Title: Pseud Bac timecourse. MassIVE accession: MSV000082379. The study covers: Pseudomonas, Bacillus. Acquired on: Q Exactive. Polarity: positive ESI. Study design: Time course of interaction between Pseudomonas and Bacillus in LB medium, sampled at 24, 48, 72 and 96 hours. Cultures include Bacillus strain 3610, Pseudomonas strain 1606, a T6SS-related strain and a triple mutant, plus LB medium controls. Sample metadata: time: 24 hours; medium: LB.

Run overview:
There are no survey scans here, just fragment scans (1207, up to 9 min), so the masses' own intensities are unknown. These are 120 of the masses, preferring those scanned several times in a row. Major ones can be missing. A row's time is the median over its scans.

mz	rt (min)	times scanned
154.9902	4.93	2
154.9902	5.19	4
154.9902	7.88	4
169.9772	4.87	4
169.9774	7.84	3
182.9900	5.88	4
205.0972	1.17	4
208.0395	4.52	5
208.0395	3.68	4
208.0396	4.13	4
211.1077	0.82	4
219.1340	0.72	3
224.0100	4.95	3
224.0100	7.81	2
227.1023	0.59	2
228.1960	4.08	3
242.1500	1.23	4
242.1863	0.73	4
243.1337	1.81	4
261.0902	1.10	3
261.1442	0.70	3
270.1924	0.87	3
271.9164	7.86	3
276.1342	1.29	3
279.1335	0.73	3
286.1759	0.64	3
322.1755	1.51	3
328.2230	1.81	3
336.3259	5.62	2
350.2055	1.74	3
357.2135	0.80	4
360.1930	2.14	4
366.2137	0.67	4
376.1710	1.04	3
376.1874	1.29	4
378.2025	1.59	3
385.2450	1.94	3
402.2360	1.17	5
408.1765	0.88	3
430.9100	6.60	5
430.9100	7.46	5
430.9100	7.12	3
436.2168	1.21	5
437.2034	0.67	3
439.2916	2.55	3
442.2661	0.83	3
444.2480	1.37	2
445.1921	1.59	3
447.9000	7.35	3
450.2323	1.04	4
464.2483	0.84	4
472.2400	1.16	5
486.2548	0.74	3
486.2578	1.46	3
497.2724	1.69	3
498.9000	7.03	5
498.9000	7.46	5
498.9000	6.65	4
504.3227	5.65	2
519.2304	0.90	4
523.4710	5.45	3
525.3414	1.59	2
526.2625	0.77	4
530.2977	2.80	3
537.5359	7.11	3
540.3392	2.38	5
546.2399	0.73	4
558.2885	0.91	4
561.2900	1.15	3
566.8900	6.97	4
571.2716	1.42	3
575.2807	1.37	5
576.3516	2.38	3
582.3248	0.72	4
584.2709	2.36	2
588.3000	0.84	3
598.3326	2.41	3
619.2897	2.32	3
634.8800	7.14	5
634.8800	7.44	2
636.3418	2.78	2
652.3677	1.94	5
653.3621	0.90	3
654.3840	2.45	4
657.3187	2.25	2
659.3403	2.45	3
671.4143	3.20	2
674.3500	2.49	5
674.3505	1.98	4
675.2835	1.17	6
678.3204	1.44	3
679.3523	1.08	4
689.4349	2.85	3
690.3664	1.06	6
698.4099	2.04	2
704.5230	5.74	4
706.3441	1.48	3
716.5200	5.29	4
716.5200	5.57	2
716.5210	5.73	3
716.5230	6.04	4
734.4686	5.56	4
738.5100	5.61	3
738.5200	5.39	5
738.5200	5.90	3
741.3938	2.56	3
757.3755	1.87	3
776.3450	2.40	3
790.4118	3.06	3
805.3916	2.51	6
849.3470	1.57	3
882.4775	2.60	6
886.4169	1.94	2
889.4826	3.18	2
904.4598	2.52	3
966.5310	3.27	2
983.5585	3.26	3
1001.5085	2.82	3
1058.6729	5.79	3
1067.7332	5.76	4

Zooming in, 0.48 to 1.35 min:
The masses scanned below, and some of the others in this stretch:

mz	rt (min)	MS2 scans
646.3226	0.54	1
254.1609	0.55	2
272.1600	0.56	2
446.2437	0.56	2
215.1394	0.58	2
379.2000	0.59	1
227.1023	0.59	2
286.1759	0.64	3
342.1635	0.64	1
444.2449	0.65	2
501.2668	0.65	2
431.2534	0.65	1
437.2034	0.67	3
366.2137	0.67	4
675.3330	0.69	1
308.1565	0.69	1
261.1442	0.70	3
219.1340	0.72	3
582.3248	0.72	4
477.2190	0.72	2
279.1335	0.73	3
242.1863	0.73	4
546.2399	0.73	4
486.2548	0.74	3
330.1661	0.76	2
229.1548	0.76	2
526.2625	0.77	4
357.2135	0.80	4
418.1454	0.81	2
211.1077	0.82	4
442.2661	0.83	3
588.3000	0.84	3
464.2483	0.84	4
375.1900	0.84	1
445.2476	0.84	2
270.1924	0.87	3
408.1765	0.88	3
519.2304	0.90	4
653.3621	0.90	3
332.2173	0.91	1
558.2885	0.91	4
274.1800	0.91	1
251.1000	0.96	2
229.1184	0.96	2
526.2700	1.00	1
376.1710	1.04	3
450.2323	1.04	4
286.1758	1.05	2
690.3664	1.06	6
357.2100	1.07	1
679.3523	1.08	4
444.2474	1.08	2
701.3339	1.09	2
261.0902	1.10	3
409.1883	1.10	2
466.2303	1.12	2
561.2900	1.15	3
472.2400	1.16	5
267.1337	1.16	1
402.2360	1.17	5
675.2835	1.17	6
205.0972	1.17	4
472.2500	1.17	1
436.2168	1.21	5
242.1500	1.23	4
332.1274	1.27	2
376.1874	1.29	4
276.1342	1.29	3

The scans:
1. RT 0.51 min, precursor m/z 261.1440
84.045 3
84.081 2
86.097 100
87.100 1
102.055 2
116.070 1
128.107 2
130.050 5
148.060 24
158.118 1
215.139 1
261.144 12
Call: Likely Leu-Glu, CC(C)CC(N)C(=O)NC(CCC(=O)O)C(=O)O or a close isomer (C11H20N2O5, [M+H]+). Confidence 0.88. Class: Carboxylic acids and derivatives.
Annotated peaks:
  m/z 261.144 C11H21N2O5+ (precursor)
  m/z 148.060 C5H10NO4+
  m/z 130.050 C5H8NO3+
  m/z 86.097 C5H12N+

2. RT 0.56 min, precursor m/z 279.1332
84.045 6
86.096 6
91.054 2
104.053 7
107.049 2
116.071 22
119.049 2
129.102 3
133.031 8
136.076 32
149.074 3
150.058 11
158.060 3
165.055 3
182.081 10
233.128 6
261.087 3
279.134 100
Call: Tentatively tyrosyl-proline, NC(Cc1ccc(O)cc1)C(=O)N1CCCC1C(=O)O or a related isomer (C14H18N2O4, [M+H]+). Confidence 0.50. Class: Carboxylic acids and derivatives.
Annotated peaks:
  m/z 279.134 C14H19N2O4+ (precursor)
  m/z 233.128 C13H17N2O2+ (CH2O2 lost)
  m/z 182.081 C9H12NO3+ (C5H7NO lost)
  m/z 165.055 C9H9O3+
  m/z 158.060 C10H8NO+
  m/z 136.076 C8H10NO+
  m/z 129.102 C6H13N2O+
  m/z 119.049 C8H7O+
  m/z 116.071 C5H10NO2+
  m/z 107.049 C7H7O+
  m/z 91.054 C7H7+
  m/z 86.096 C5H12N+
  m/z 84.045 C4H6NO+

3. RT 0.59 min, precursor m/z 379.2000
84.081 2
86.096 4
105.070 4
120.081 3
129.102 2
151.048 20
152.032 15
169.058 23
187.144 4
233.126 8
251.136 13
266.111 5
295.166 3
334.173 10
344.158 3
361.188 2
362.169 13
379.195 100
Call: Small ions: 129.102 C6H13N2O+, 120.081 C8H10N+, 105.070 C8H9+, 86.096 C5H12N+, 84.081 C5H10N+.

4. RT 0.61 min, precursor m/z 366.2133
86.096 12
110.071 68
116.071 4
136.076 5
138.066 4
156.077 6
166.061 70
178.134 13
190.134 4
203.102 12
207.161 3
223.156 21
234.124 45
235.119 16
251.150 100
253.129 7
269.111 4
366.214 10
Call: Tentatively CC(C)CC(N)C(=O)NC(Cc1cnc[nH]1)C(=O)N1CCCC1C(=O)O or a related isomer (C17H27N5O4, [M+H]+). Confidence 0.52.
Annotated peaks:
  m/z 366.214 C17H28N5O4+ (precursor)
  m/z 253.129 C11H17N4O3+
  m/z 251.150 C12H19N4O2+
  m/z 235.119 C11H15N4O2+
  m/z 234.124 C12H16N3O2+
  m/z 223.156 C11H19N4O+
  m/z 203.102 C8H15N2O4+
  m/z 190.134 C11H16N3+
  m/z 178.134 C10H16N3+
  m/z 166.061 C7H8N3O2+
  m/z 156.077 C6H10N3O2+
  m/z 138.066 C6H8N3O+
  m/z 136.076 C8H10NO+
  m/z 116.071 C5H10NO2+
  m/z 110.071 C5H8N3+
  m/z 86.096 C5H12N+
Chance of each structure for C17H27N5O4 [M+H]+:
  CC(C)CC(N)C(=O)NC(Cc1cnc[nH]1)C(=O)N1CCCC1C(=O)O: 0.39
  CCC(C)C(N)C(=O)NC(Cc1cnc[nH]1)C(=O)N1CCCC1C(=O)O: 0.17
  other: 0.44

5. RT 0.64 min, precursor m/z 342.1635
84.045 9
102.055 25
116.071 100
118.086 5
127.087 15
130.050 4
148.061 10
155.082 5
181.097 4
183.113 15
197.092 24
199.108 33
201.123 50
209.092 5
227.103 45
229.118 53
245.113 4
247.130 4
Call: Tentatively Ser-Thr-Ile, CCC(C)C(NC(=O)C(NC(=O)C(N)CO)C(C)O)C(=O)O or a related isomer (C13H25N3O6, [M+Na]+). Confidence 0.51. Class: Polypeptides. Another ion of the same compound would help confirm this.
Annotated peaks:
  m/z 245.113 C10H17N2O5+ (C3H8NNaO lost)
  m/z 229.118 C10H17N2O4+
  m/z 227.103 C10H15N2O4+
  m/z 209.092 C10H13N2O3+
  m/z 201.123 C9H17N2O3+
  m/z 199.108 C9H15N2O3+
  m/z 197.092 C9H13N2O3+
  m/z 183.113 C9H15N2O2+
  m/z 181.097 C9H13N2O2+
  m/z 155.082 C7H11N2O2+
  m/z 148.061 C5H10NO4+
  m/z 130.050 C5H8NO3+
  m/z 127.087 C6H11N2O+
  m/z 118.086 C5H12NO2+
  m/z 116.071 C5H10NO2+
  m/z 102.055 C4H8NO2+
  m/z 84.045 C4H6NO+

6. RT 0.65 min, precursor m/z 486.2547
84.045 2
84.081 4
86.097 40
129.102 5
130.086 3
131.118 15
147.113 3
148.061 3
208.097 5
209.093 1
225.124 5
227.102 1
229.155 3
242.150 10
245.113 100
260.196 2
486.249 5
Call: Ion formula probably C21H36N5O8+. Confidence 0.82.
Annotated peaks:
  m/z 245.113 C10H17N2O5+
  m/z 242.150 C11H20N3O3+
  m/z 225.124 C11H17N2O3+
  m/z 208.097 C11H14NO3+
  m/z 131.118 C6H15N2O+
  m/z 129.102 C6H13N2O+
  m/z 86.097 C5H12N+
  m/z 84.081 C5H10N+

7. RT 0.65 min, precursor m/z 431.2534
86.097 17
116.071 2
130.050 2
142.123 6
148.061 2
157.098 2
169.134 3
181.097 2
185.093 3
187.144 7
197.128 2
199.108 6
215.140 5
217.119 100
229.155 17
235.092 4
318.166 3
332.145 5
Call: Formula candidates: C24H35N2O5+ 0.24. Small ions: 142.123 C8H16NO+, 86.097 C5H12N+.

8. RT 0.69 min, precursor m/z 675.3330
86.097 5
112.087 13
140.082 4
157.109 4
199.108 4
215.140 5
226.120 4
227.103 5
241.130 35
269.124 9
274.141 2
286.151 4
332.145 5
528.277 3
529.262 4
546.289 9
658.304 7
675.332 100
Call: C27H47N8O12+; most likely C27H46N8O12 as [M+H]+. No structure assigned. Confidence 0.85. Class: Polypeptides.
Annotated peaks:
  m/z 675.332 C27H47N8O12+ (precursor)
  m/z 658.304 C27H44N7O12+ (NH3 lost)
  m/z 546.289 C22H40N7O9+
  m/z 529.262 C22H37N6O9+
  m/z 332.145 C13H22N3O7+
  m/z 286.151 C11H20N5O4+
  m/z 274.141 C12H16N7O+
  m/z 241.130 C10H17N4O3+
  m/z 226.120 C10H16N3O3+
  m/z 215.140 C10H19N2O3+
  m/z 199.108 C9H15N2O3+
  m/z 157.109 C6H13N4O+
  m/z 140.082 C6H10N3O+
  m/z 112.087 C5H10N3+
  m/z 86.097 C5H12N+
Chance of each structure for C27H46N8O12 [M+H]+:
  CCC(C)C(NC(=O)C(CCC(=O)O)NC(=O)C(N)CCCNC(=N)N)C(=O)NC(CCC(=O)O)C(=O)NC(CCC(=O)O)C(=O)O (in silico): 0.09
  CC(C)CC(NC(=O)C(CCC(=O)O)NC(=O)C(N)CCCN=C(N)N)C(=O)NC(CCC(=O)O)C(=O)NC(CCC(=O)O)C(=O)O: 0.08
  other: 0.83

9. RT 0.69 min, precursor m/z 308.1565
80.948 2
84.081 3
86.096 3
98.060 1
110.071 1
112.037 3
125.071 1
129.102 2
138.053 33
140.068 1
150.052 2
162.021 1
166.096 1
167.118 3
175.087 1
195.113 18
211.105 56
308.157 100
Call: C13H23N3NaO4+; most likely C13H23N3O4 as [M+Na]+. No structure assigned. Confidence 0.79.
Annotated peaks:
  m/z 308.157 C13H23N3NaO4+ (precursor)
  m/z 211.105 C8H16N2NaO3+ (C5H7NO lost)
  m/z 195.113 C10H15N2O2+
  m/z 167.118 C9H15N2O+
  m/z 150.052 C6H9NNaO2+
  m/z 138.053 C5H9NNaO2+
  m/z 112.037 C3H7NNaO2+
  m/z 86.096 C5H12N+
  m/z 84.081 C5H10N+
Chance of each structure for C13H23N3O4 [M+Na]+:
  Ala-Val-Pro, CC(N)C(=O)NC(C(=O)N1CCCC1C(=O)O)C(C)C: 0.49
  other: 0.51

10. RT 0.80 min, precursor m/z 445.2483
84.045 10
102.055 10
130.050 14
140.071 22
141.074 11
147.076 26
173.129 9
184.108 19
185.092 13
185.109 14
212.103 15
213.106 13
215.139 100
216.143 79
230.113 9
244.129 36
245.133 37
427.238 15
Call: Neutral losses: H2O to 427.238. Small ions: 173.129 C8H17N2O2+, 147.076 C5H11N2O3+, 140.071 C7H10NO2+, 130.050 C5H8NO3+, 102.055 C4H8NO2+, 84.045 C4H6NO+.

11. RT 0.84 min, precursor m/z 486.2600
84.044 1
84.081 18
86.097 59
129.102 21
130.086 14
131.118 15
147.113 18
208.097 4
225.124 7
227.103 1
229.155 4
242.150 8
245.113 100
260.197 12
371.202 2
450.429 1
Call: Formula candidates: C26H36N3O6+ 0.58. If C26H36N3O6+: assigned ions: 260.197 C12H26N3O3+, 245.113 C10H17N2O5+, 242.150 C11H20N3O3+, 225.124 C11H17N2O3+, 208.097 C11H14NO3+, 147.113 C6H15N2O2+, 131.118 C6H15N2O+, 130.086 C6H12NO2+, 129.102 C6H13N2O+, 86.097 C5H12N+, 84.081 C5H10N+.

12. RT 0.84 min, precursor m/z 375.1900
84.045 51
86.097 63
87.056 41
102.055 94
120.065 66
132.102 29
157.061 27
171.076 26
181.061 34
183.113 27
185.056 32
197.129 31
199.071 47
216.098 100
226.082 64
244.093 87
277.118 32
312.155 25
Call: Small ions: 171.076 C7H11N2O3+, 157.061 C6H9N2O3+, 132.102 C6H14NO2+, 120.065 C4H10NO3+, 102.055 C4H8NO2+, 87.056 C3H7N2O+, 86.097 C5H12N+, 84.045 C4H6NO+.

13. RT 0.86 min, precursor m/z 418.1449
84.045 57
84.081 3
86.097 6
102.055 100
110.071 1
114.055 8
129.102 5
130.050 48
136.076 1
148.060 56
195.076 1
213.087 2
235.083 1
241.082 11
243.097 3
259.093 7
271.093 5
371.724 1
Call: C16H24N3O10+; most likely C16H23N3O10 as [M+H]+. No structure assigned. Confidence 0.80.
Annotated peaks:
  m/z 271.093 C11H15N2O6+
  m/z 259.093 C10H15N2O6+
  m/z 241.082 C10H13N2O5+
  m/z 148.060 C5H10NO4+
  m/z 130.050 C5H8NO3+
  m/z 129.102 C6H13N2O+
  m/z 114.055 C5H8NO2+
  m/z 102.055 C4H8NO2+
  m/z 86.097 C5H12N+
  m/z 84.045 C4H6NO+

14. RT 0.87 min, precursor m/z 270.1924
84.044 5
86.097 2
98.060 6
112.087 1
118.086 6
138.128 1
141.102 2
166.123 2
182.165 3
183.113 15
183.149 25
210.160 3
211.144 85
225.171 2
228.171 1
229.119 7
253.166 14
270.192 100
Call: Tentatively cyclo(L-Leu-Arg), CC(C)CC1NC(=O)C(CCCNC(=N)N)NC1=O or a related isomer (C12H23N5O2, [M+H]+). Confidence 0.50. Class: Carboxylic acids and derivatives.
Annotated peaks:
  m/z 270.192 C12H24N5O2+ (precursor)
  m/z 253.166 C12H21N4O2+ (NH3 lost)
  m/z 211.144 C11H19N2O2+ (CH5N3 lost)
  m/z 183.149 C10H19N2O+ (C2H5N3O lost)
  m/z 183.113 C9H15N2O2+ (C3H9N3 lost)
  m/z 118.086 C5H12NO2+
  m/z 98.060 C5H8NO+
  m/z 84.044 C4H6NO+
Chance of each structure for C12H23N5O2 [M+H]+:
  cyclo(L-Leu-Arg), CC(C)CC1NC(=O)C(CCCNC(=N)N)NC1=O: 0.42
  CCC(C)C1NC(=O)C(CCCNC(=N)N)NC1=O (in silico): 0.08
  other: 0.50

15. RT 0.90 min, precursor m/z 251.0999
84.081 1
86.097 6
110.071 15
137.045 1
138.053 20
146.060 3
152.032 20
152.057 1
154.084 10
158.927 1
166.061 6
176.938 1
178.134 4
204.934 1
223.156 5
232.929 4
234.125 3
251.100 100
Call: C10H16N2NaO4+; most likely C10H16N2O4 as [M+Na]+. No structure assigned. Confidence 0.79. Class: Carboxylic acids and derivatives.
Annotated peaks:
  m/z 251.100 C10H16N2NaO4+ (precursor)
  m/z 154.084 C6H13NNaO2+ (C4H3NO2 lost)
  m/z 152.032 C5H7NNaO3+ (C5H9NO lost)
  m/z 146.060 C9H8NO+
  m/z 138.053 C5H9NNaO2+
  m/z 86.097 C5H12N+
  m/z 84.081 C5H10N+

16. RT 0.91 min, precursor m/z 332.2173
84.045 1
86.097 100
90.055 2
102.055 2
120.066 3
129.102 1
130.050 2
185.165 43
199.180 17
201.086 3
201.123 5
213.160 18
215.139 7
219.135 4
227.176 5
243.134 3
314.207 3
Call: Tentatively Leu-Val-Thr, CC(C)CC(N)C(=O)NC(C(=O)NC(C(=O)O)C(C)O)C(C)C or a related isomer (C15H29N3O5, [M+H]+). Confidence 0.51. Class: Polypeptides.
Annotated peaks:
  m/z 227.176 C12H23N2O2+
  m/z 215.139 C10H19N2O3+
  m/z 213.160 C11H21N2O2+
  m/z 201.123 C9H17N2O3+
  m/z 199.180 C11H23N2O+
  m/z 185.165 C10H21N2O+
  m/z 86.097 C5H12N+
Chance of each structure for C15H29N3O5 [M+H]+:
  Leu-Val-Thr, CC(C)CC(N)C(=O)NC(C(=O)NC(C(=O)O)C(C)O)C(C)C: 0.09
  Val-Leu-Thr, CC(C)CC(NC(=O)C(N)C(C)C)C(=O)NC(C(=O)O)C(C)O: 0.05
  Ile-Val-Thr, CCC(C)C(N)C(=O)NC(C(=O)NC(C(=O)O)C(C)O)C(C)C: 0.04
  other: 0.82

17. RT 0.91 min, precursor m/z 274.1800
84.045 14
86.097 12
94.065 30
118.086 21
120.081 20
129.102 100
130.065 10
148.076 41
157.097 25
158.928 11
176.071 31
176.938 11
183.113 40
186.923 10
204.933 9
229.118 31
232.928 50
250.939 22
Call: Ion formula probably C17H24NO2+. Some main peaks are unassigned, so the spectrum may be mixed.

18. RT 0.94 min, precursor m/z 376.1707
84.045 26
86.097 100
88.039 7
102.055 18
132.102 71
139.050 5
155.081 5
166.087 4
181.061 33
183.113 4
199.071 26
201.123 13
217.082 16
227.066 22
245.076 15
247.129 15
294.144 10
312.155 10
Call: Tentatively Glu-Asp-Ile, CCC(C)C(NC(=O)C(CC(=O)O)NC(=O)C(N)CCC(=O)O)C(=O)O or a related isomer (C15H25N3O8, [M+H]+). Confidence 0.52. Class: Polypeptides.
Annotated peaks:
  m/z 312.155 C14H22N3O5+ (CH2O2 + H2O lost)
  m/z 294.144 C14H20N3O4+
  m/z 247.129 C10H19N2O5+
  m/z 245.076 C9H13N2O6+
  m/z 227.066 C9H11N2O5+
  m/z 217.082 C8H13N2O5+
  m/z 201.123 C9H17N2O3+
  m/z 199.071 C8H11N2O4+
  m/z 183.113 C9H15N2O2+
  m/z 181.061 C8H9N2O3+
  m/z 155.081 C7H11N2O2+
  m/z 139.050 C6H7N2O2+
  m/z 132.102 C6H14NO2+
  m/z 102.055 C4H8NO2+
  m/z 88.039 C3H6NO2+
  m/z 86.097 C5H12N+
  m/z 84.045 C4H6NO+
Chance of each structure for C15H25N3O8 [M+H]+:
  Glu-Asp-Ile, CCC(C)C(NC(=O)C(CC(=O)O)NC(=O)C(N)CCC(=O)O)C(=O)O: 0.28
  Glu-Asp-Leu, CC(C)CC(NC(=O)C(CC(=O)O)NC(=O)C(N)CCC(=O)O)C(=O)O: 0.05
  other: 0.67

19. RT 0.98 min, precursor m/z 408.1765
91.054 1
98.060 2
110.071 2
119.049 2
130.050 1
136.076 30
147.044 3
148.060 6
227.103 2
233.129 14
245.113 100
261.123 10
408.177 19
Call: Likely Tyr-Pro-Glu, NC(Cc1ccc(O)cc1)C(=O)N1CCCC1C(=O)NC(CCC(=O)O)C(=O)O or a close isomer (C19H25N3O7, [M+H]+). Confidence 0.77. Class: Polypeptides.
Annotated peaks:
  m/z 408.177 C19H26N3O7+ (precursor)
  m/z 261.123 C14H17N2O3+
  m/z 245.113 C10H17N2O5+
  m/z 233.129 C13H17N2O2+
  m/z 148.060 C5H10NO4+
  m/z 136.076 C8H10NO+

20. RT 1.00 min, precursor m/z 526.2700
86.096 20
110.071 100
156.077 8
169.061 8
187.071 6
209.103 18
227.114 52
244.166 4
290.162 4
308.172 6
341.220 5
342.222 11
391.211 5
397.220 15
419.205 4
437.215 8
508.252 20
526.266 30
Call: Small ions: 169.061 C7H9N2O3+, 156.077 C6H10N3O2+, 110.071 C5H8N3+, 86.096 C5H12N+.

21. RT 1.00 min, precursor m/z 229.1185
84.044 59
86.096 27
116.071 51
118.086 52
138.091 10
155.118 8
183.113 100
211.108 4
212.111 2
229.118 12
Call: Elutes with scan 15, and together they fit one molecule, C10H16N2O4, as [M+Na]+ there and [M+H]+ here. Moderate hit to Pyroglutamylvaline, CC(C)C(NC(=O)C1CCC(=O)N1)C(=O)O; C10H16N2O4 as [M+H]+. The formula is firmer than the structure. Compound class: Carboxylic acids and derivatives.
Annotated peaks:
  m/z 229.118 C10H17N2O4+ (precursor)
  m/z 211.108 C10H15N2O3+ (H2O lost)
  m/z 183.113 C9H15N2O2+ (CH2O2 lost)
  m/z 155.118 C8H15N2O+ (C2H2O3 lost)
  m/z 138.091 C8H12NO+ (C2H5NO3 lost)
  m/z 118.086 C5H12NO2+
  m/z 116.071 C5H10NO2+
  m/z 86.096 C5H12N+
  m/z 84.044 C4H6NO+

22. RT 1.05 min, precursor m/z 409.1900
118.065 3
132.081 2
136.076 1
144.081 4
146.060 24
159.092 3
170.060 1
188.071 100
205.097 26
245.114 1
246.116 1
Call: Formula candidates: C19H29N4O4S+ 0.20.

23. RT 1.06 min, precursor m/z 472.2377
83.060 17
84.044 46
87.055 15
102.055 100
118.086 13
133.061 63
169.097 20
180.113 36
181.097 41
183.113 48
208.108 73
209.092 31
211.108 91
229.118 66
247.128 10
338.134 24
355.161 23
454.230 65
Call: C20H34N5O8+; most likely C20H33N5O8 as [M+H]+. No structure assigned. Confidence 0.71.
Annotated peaks:
  m/z 454.230 C20H32N5O7+ (H2O lost)
  m/z 355.161 C15H23N4O6+
  m/z 338.134 C15H20N3O6+
  m/z 247.128 C10H19N2O5+
  m/z 229.118 C10H17N2O4+
  m/z 211.108 C10H15N2O3+
  m/z 209.092 C10H13N2O3+
  m/z 208.108 C10H14N3O2+
  m/z 183.113 C9H15N2O2+
  m/z 181.097 C9H13N2O2+
  m/z 180.113 C9H14N3O+
  m/z 169.097 C8H13N2O2+
  m/z 133.061 C4H9N2O3+
  m/z 118.086 C5H12NO2+
  m/z 102.055 C4H8NO2+
  m/z 87.055 C3H7N2O+
  m/z 84.044 C4H6NO+
  m/z 83.060 C4H7N2+
Chance of each structure for C20H33N5O8 [M+H]+:
  CC(C)C(NC(=O)C(CCC(=O)O)NC(=O)C1CCCN1C(=O)C(N)CCC(N)=O)C(=O)O (in silico): 0.13
  CC(C)C(NC(=O)C(CCC(=O)O)NC(=O)C(CCC(N)=O)NC(=O)C1CCCN1)C(=O)O (in silico): 0.03
  other: 0.84

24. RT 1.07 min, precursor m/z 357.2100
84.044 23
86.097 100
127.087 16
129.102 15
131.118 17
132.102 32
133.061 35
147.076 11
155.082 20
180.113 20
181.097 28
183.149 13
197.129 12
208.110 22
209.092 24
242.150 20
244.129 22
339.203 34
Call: Small ions: 155.082 C7H11N2O2+, 147.076 C5H11N2O3+, 132.102 C6H14NO2+, 131.118 C6H15N2O+, 129.102 C6H13N2O+, 127.087 C6H11N2O+, 86.097 C5H12N+, 84.044 C4H6NO+.

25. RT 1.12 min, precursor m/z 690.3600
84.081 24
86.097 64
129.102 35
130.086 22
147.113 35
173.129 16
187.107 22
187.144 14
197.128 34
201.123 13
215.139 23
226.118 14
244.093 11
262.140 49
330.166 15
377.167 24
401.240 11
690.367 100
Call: Formula candidates: C35H52N3O11+ 0.16. Small ions: 173.129 C8H17N2O2+, 147.113 C6H15N2O2+, 130.086 C6H12NO2+, 129.102 C6H13N2O+, 86.097 C5H12N+, 84.081 C5H10N+.

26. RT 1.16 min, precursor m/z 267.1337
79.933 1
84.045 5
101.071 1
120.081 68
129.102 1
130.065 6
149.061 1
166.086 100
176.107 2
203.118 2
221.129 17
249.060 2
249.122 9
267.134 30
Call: Likely H-Thr-Phe-OH, CC(O)C(N)C(=O)NC(Cc1ccccc1)C(=O)O or a close isomer (C13H18N2O4, [M+H]+). Confidence 0.86. Class: Carboxylic acids and derivatives.
Annotated peaks:
  m/z 267.134 C13H19N2O4+ (precursor)
  m/z 221.129 C12H17N2O2+ (CH2O2 lost)
  m/z 166.086 C9H12NO2+
  m/z 130.065 C9H8N+
  m/z 120.081 C8H10N+
  m/z 84.045 C4H6NO+

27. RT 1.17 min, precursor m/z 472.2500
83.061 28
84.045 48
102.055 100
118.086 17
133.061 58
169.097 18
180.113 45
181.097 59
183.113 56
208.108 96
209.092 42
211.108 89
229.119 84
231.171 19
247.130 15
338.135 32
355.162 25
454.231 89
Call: Small ions: 169.097 C8H13N2O2+, 118.086 C5H12NO2+, 102.055 C4H8NO2+, 84.045 C4H6NO+, 83.061 C4H7N2+.

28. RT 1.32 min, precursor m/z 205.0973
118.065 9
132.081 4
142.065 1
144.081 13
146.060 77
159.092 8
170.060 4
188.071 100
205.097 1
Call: Tryptophan, C11H12N2O2, [M+H]+, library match (level 2). SMILES NC(Cc1c[nH]c2ccccc12)C(=O)O The isomer O=C(O)CNCc1c[nH]c2ccccc12 fits about as well. Class: Organoheterocyclic compounds / Indoles and derivatives.
Annotated peaks:
  m/z 205.097 C11H13N2O2+ (precursor)
  m/z 188.071 C11H10NO2+ (NH3 lost)
  m/z 170.060 C11H8NO+ (H2O + NH3 lost)
  m/z 159.092 C10H11N2+ (CH2O2 lost)
  m/z 146.060 C9H8NO+ (C2H5NO lost)
  m/z 144.081 C10H10N+ (CH3NO2 lost)
  m/z 142.065 C10H8N+ (CH5NO2 lost)
  m/z 132.081 C9H10N+ (C2H3NO2 lost)
  m/z 118.065 C8H8N+ (C3H5NO2 lost)

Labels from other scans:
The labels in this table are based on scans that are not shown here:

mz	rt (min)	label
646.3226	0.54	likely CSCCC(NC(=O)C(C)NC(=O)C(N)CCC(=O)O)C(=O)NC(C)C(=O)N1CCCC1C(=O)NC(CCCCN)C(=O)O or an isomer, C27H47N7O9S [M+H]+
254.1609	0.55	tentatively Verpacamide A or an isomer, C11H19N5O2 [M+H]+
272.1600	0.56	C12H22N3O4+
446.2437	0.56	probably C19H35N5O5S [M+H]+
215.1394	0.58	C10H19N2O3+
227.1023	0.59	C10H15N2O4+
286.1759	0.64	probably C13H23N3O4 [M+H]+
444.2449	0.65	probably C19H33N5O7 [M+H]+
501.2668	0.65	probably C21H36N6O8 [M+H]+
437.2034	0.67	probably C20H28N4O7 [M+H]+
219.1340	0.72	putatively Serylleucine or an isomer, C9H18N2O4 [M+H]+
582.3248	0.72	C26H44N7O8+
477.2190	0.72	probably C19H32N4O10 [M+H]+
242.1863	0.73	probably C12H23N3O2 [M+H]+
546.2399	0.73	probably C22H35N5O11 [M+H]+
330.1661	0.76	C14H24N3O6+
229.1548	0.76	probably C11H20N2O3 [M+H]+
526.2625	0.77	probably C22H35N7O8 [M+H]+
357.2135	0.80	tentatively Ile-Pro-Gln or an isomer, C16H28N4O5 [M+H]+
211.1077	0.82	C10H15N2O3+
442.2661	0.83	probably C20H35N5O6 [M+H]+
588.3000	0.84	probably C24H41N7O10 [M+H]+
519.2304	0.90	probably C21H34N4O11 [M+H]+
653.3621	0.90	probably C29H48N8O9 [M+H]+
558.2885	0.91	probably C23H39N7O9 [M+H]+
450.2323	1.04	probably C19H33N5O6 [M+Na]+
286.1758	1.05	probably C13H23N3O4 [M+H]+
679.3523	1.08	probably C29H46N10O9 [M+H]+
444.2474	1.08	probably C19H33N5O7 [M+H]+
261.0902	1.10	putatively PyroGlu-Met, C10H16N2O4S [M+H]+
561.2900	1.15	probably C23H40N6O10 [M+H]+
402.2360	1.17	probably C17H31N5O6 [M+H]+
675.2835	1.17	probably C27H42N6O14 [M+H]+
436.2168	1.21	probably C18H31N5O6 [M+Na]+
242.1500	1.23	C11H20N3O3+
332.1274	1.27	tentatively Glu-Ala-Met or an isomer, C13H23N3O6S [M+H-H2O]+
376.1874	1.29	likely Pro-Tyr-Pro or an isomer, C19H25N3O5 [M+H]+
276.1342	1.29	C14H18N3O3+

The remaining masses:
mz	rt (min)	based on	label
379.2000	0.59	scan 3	no label
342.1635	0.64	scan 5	tentatively Ser-Thr-Ile or an isomer, C13H25N3O6 [M+Na]+
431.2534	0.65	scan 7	no label
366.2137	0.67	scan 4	tentatively CC(C)CC(N)C(=O)NC(Cc1cnc[nH]1)C(=O)N1CCCC1C(=O)O or an isomer, C17H27N5O4 [M+H]+
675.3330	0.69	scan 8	probably C27H46N8O12 [M+H]+
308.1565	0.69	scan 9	probably C13H23N3O4 [M+Na]+
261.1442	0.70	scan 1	likely Leu-Glu or an isomer, C11H20N2O5 [M+H]+
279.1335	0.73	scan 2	tentatively tyrosyl-proline or an isomer, C14H18N2O4 [M+H]+
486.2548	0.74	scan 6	tentatively C21H36N5O8+
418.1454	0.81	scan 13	probably C16H23N3O10 [M+H]+
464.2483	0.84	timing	probably [M+Na]+ of the molecule that gives 442.2661 (C20H35N5O6)
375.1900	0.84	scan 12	no label
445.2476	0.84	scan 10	no label
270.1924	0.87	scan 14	tentatively cyclo(L-Leu-Arg) or an isomer, C12H23N5O2 [M+H]+
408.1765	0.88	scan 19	likely Tyr-Pro-Glu or an isomer, C19H25N3O7 [M+H]+
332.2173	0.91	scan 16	tentatively Leu-Val-Thr or an isomer, C15H29N3O5 [M+H]+
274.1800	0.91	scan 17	tentatively C17H24NO2+ (the spectrum may be mixed)
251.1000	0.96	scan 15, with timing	probably [M+Na]+ of the molecule that gives 229.1184 (tentatively Pyroglutamylvaline or an isomer)
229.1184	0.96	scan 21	tentatively Pyroglutamylvaline or an isomer, C10H16N2O4 [M+H]+
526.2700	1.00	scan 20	no label
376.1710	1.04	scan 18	tentatively Glu-Asp-Ile or an isomer, C15H25N3O8 [M+H]+
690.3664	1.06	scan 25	no label
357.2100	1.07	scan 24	no label
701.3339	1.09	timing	probably [M+Na]+ of the molecule that gives 679.3523 (C29H46N10O9)
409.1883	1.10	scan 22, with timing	probably [2M+H]+ of the molecule that gives 205.0972 (putatively Tryptophan or an isomer)
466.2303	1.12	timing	probably [M+Na]+ of the molecule that gives 444.2474 (C19H33N5O7)
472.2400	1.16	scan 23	probably C20H33N5O8 [M+H]+
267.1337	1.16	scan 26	likely H-Thr-Phe-OH or an isomer, C13H18N2O4 [M+H]+
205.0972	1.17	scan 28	putatively Tryptophan or an isomer, C11H12N2O2 [M+H]+
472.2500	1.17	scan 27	no label

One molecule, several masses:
- At 0.83 min, 2 masses probably come from one molecule, C20H35N5O6: 442.2661 [M+H]+ and 464.2483 [M+Na]+.
- At 0.96 min, 2 masses probably come from one molecule, tentatively Pyroglutamylvaline or an isomer (C10H16N2O4): 229.1184 [M+H]+ and 251.1000 [M+Na]+.
- At 1.08 min, 2 masses probably come from one molecule, C29H46N10O9: 679.3523 [M+H]+ and 701.3339 [M+Na]+.
- At 1.08 min, 2 masses probably come from one molecule, C19H33N5O7: 444.2474 [M+H]+ and 466.2303 [M+Na]+.
- At 1.17 min, 2 masses probably come from one molecule, putatively Tryptophan or an isomer (C11H12N2O2): 205.0972 [M+H]+ and 409.1883 [2M+H]+.